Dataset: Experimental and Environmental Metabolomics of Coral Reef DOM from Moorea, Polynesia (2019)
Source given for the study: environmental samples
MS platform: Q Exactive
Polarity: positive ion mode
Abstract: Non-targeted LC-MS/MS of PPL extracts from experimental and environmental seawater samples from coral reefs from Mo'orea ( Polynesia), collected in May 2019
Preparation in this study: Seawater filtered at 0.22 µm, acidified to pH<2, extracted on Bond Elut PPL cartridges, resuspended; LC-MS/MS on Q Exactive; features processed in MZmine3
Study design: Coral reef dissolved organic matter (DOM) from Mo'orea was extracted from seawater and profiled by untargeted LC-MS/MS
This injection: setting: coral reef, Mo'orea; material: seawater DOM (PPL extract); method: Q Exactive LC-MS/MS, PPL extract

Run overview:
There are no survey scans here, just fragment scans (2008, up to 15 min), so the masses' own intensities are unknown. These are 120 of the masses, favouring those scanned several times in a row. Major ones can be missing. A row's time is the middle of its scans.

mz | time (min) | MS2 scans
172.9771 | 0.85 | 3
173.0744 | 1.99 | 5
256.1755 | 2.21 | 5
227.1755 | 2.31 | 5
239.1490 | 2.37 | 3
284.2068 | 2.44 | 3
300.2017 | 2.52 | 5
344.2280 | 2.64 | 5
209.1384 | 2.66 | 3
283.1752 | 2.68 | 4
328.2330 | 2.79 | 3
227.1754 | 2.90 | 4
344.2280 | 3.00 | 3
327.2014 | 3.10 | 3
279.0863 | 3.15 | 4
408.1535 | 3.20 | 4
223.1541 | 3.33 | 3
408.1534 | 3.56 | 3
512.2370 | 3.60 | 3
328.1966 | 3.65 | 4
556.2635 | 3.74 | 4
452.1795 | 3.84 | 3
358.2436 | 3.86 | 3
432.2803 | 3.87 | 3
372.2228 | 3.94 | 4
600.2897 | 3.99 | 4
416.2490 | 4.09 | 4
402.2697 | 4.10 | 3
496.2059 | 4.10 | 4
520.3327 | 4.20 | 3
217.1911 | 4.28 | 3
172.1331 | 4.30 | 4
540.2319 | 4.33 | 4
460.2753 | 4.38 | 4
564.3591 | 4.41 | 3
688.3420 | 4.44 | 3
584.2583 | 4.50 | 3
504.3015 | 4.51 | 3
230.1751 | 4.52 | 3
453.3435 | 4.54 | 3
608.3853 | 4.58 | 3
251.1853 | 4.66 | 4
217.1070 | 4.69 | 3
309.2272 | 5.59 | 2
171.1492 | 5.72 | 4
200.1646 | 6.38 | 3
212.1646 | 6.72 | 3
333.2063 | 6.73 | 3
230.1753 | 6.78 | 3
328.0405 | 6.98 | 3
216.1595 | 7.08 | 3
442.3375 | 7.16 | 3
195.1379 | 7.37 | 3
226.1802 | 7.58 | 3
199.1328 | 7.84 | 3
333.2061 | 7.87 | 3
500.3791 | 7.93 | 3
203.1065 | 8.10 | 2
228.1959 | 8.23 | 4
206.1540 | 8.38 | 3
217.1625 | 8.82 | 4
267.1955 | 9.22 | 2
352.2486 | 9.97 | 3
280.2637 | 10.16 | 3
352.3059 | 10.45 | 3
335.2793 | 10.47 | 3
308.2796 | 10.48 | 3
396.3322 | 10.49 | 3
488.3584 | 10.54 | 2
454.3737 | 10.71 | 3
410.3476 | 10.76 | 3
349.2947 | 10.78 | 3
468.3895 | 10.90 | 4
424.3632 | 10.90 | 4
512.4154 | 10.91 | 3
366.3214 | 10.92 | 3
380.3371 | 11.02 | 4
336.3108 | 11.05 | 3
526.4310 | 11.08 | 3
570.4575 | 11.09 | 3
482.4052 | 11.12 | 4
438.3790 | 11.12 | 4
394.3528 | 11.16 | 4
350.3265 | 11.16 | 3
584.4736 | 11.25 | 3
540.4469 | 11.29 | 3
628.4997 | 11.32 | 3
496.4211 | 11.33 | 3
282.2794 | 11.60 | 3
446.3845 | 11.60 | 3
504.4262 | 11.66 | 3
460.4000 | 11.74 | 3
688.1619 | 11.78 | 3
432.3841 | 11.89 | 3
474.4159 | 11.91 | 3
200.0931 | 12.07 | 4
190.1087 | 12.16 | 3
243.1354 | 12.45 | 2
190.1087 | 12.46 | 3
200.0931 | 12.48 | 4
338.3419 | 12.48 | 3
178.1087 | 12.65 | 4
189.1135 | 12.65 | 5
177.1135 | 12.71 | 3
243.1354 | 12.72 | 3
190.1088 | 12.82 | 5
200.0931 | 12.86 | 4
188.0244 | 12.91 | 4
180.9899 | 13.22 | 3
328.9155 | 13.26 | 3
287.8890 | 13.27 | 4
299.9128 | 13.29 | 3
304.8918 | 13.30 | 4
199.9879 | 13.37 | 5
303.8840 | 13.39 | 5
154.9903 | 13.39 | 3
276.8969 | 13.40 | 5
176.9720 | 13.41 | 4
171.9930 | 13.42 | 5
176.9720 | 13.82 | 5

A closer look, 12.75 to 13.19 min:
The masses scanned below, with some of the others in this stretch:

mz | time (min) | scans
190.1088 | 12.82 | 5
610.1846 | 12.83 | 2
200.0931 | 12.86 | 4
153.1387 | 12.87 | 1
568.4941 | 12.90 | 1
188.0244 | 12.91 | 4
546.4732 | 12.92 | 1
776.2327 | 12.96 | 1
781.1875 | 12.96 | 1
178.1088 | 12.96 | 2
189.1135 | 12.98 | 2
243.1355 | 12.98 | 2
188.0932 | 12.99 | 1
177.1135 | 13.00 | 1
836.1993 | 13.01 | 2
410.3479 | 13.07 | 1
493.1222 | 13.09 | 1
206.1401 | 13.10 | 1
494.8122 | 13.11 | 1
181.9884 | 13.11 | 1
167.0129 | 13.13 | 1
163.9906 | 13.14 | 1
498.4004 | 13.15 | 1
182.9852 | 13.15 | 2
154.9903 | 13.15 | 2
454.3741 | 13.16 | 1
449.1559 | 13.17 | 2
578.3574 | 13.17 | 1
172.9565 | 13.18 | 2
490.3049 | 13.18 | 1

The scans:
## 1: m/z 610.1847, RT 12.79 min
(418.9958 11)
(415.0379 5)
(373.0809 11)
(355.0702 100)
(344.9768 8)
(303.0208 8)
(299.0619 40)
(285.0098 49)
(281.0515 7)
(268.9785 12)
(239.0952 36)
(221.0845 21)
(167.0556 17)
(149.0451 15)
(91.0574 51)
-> Likely siloxane background ion.

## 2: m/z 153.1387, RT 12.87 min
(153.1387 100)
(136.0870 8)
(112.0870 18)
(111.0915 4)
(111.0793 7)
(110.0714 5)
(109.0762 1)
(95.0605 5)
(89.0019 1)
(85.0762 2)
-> Best ion formula, uncertain: C9H17N2+. The call may need more than this one scan.

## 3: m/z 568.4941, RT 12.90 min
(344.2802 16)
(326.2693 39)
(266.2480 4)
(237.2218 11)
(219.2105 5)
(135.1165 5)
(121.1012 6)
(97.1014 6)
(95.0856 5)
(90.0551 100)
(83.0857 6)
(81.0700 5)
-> The ion is C34H66NO5+. Likely class: Carboxylic acids and derivatives.
Peaks:
  81.0700 C6H9+
  83.0857 C6H11+
  90.0551 C3H8NO2+
  95.0856 C7H11+
  97.1014 C7H13+
  121.1012 C9H13+
  135.1165 C10H15+
  219.2105 C16H27+
  237.2218 C16H29O+
  266.2480 C17H32NO+
  326.2693 C19H36NO3+
  344.2802 C19H38NO4+

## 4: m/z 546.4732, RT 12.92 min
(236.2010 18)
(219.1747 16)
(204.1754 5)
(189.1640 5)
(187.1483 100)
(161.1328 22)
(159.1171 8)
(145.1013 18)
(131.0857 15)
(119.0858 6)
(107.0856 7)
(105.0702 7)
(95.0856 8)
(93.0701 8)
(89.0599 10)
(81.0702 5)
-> Best formula C31H60O6 as [M+NH4]+; not identified further.
Peaks:
  81.0702 C6H9+
  93.0701 C7H9+
  95.0856 C7H11+
  105.0702 C8H9+
  107.0856 C8H11+
  119.0858 C9H11+
  131.0857 C10H11+
  145.1013 C11H13+
  159.1171 C12H15+
  161.1328 C12H17+
  187.1483 C14H19+
  189.1640 C14H21+
  204.1754 C14H22N+
  219.1747 C15H23O+
  236.2010 C15H26NO+

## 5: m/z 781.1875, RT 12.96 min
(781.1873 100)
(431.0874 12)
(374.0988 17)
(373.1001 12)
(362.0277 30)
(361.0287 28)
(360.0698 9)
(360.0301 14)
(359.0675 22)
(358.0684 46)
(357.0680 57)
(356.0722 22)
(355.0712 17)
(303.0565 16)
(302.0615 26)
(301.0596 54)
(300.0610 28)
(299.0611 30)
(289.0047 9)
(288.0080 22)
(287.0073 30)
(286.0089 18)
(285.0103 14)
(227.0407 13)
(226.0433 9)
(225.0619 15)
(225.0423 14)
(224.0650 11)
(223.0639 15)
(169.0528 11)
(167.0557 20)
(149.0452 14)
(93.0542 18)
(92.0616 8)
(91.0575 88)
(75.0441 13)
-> Low-mass fragments fit 93.0542 C3H9O3+, 75.0441 C3H7O2+. No formula scored well. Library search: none.

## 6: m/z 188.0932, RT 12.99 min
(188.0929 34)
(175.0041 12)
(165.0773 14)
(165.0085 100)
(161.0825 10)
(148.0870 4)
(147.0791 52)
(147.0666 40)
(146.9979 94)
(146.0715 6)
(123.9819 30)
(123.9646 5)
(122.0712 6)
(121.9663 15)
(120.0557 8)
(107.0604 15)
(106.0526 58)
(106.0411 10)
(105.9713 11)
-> The ion is C9H10N5+. This scan alone may not settle the call. Much of the strong signal is not assigned to this ion.

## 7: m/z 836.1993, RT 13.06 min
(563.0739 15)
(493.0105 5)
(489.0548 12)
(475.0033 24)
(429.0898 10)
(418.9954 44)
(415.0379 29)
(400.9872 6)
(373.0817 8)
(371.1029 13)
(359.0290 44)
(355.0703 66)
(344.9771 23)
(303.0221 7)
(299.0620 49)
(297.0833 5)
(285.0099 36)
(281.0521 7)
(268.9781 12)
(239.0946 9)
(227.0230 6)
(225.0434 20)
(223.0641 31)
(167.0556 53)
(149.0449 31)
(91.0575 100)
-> Likely siloxane background ion.

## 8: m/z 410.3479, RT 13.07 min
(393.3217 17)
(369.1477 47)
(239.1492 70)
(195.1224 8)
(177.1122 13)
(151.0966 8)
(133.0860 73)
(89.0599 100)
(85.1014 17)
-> Tentatively 2-[2-[2-[2-(2-undecoxyethoxy)ethoxy]ethoxy]ethoxy]ethanol, CCCCCCCCCCCOCCOCCOCCOCCOCCO or a related isomer (C21H44O6, [M+NH4]+). Likely class: Organooxygen compounds.
Peaks:
  85.1014 C6H13+
  151.0966 C6H15O4+
  195.1224 C8H19O5+
  239.1492 C10H23O6+ (C11H25N lost)
  393.3217 C21H45O6+ (NH3 lost)

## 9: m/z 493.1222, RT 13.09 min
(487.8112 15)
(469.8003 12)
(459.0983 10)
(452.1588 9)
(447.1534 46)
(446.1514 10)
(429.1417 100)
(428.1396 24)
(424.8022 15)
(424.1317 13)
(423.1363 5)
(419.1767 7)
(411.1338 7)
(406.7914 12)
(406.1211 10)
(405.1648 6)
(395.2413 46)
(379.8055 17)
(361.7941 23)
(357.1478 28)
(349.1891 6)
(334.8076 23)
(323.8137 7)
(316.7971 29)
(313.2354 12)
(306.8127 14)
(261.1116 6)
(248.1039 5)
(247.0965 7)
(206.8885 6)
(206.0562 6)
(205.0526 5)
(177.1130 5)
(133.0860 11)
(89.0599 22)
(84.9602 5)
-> Low-mass fragments fit 133.0860 C6H13O3+, 89.0599 C4H9O2+. Possible markers: 89.0599 (polyethylene glycol unit). No formula scored well. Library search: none.

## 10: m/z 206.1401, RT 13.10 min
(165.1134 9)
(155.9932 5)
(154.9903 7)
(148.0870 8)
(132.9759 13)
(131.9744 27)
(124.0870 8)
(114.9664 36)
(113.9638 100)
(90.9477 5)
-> The ion is C10H16N5+. This ion alone may not settle the call. Much of the strong signal is not assigned to this ion.

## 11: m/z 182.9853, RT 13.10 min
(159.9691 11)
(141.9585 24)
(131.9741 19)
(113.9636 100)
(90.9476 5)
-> Likely inorganic or metal-containing ion.

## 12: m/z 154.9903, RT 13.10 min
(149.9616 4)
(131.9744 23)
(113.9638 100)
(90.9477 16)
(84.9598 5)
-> Likely inorganic or metal-containing ion.

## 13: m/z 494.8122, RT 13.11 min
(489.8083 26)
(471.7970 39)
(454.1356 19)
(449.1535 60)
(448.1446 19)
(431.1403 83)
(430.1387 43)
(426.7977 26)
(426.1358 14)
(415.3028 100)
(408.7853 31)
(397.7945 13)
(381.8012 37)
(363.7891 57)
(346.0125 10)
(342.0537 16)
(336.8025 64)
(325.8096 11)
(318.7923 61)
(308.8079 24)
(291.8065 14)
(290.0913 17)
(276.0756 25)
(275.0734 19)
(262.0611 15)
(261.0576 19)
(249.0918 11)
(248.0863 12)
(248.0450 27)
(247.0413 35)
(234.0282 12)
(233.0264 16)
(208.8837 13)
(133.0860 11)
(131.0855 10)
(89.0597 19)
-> Likely inorganic or metal-containing ion. This scan alone may not settle the call.

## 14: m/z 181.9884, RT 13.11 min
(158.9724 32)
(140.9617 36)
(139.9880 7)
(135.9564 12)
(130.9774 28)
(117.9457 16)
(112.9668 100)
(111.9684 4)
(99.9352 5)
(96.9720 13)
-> Likely inorganic or metal-containing ion.

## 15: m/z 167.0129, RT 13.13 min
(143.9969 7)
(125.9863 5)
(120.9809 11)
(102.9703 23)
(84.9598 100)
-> Likely inorganic or metal-containing ion.

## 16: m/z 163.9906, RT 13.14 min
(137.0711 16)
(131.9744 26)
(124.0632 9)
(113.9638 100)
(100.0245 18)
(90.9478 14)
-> Likely iron adduct ion: FeC5H6N3+.

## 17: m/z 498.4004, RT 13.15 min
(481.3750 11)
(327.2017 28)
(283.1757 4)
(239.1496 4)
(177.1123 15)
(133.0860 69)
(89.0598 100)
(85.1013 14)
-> Tentatively CCCCCCCCCCCOCCOCCOCCOCCOCCOCCOCCO or a related isomer (C25H52O8, [M+NH4]+). Likely class: Organooxygen compounds.
Chance of each structure for C25H52O8 [M+NH4]+:
  CCCCCCCCCCCOCCOCCOCCOCCOCCOCCOCCO 33%
  other 67%
Peaks:
  85.1013 C6H13+
  89.0598 C4H9O2+
  133.0860 C6H13O3+
  177.1123 C8H17O4+
  239.1496 C10H23O6+
  283.1757 C12H27O7+
  327.2017 C14H31O8+ (C11H25N lost)
  481.3750 C25H53O8+ (NH3 lost)

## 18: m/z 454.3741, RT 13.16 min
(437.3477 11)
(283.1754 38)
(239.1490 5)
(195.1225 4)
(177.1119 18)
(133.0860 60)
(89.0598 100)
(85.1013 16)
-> Tentatively CCCCCCCCCCCOCCOCCOCCOCCOCCOCCO or a related isomer (C23H48O7, [M+NH4]+). Likely class: Organooxygen compounds.
Peaks:
  85.1013 C6H13+
  89.0598 C4H9O2+
  133.0860 C6H13O3+
  177.1119 C8H17O4+
  195.1225 C8H19O5+
  239.1490 C10H23O6+
  283.1754 C12H27O7+ (C11H25N lost)
  437.3477 C23H49O7+ (NH3 lost)

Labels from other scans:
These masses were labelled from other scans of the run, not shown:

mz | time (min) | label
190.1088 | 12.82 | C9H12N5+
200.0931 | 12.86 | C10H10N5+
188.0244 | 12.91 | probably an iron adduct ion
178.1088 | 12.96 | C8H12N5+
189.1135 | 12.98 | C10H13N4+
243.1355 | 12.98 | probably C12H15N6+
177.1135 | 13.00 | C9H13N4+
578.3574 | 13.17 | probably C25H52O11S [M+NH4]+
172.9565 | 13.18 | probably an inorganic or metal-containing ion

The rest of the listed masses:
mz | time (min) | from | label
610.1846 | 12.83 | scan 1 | probably a siloxane background ion
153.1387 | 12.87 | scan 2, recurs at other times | tentatively C9H17N2+ (perhaps background, or a peak's tail)
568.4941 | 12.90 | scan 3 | C34H66NO5+
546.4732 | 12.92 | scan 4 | probably C31H60O6 [M+NH4]+
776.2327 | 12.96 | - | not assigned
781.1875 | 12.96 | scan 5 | not assigned
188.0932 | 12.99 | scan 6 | probably C9H10N5+ (the spectrum may be mixed)
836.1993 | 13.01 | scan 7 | probably a siloxane background ion
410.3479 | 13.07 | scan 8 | tentatively 2-[2-[2-[2-(2-undecoxyethoxy)ethoxy]ethoxy]ethoxy]ethanol or an isomer, C21H44O6 [M+NH4]+, usually a lab contaminant
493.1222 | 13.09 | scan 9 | not assigned
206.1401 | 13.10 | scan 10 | probably C10H16N5+ (the spectrum may be mixed)
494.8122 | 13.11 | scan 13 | probably an inorganic or metal-containing ion
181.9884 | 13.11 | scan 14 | probably an inorganic or metal-containing ion
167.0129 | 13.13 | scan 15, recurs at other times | probably an inorganic or metal-containing ion (perhaps background, or a peak's tail)
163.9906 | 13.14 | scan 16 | probably an iron adduct ion
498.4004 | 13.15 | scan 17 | tentatively CCCCCCCCCCCOCCOCCOCCOCCOCCOCCOCCO or an isomer, C25H52O8 [M+NH4]+, usually a lab contaminant
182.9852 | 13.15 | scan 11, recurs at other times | probably an inorganic or metal-containing ion (perhaps background, or a peak's tail)
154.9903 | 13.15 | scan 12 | probably an inorganic or metal-containing ion
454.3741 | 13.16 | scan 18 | tentatively CCCCCCCCCCCOCCOCCOCCOCCOCCOCCO or an isomer, C23H48O7 [M+NH4]+, usually a lab contaminant
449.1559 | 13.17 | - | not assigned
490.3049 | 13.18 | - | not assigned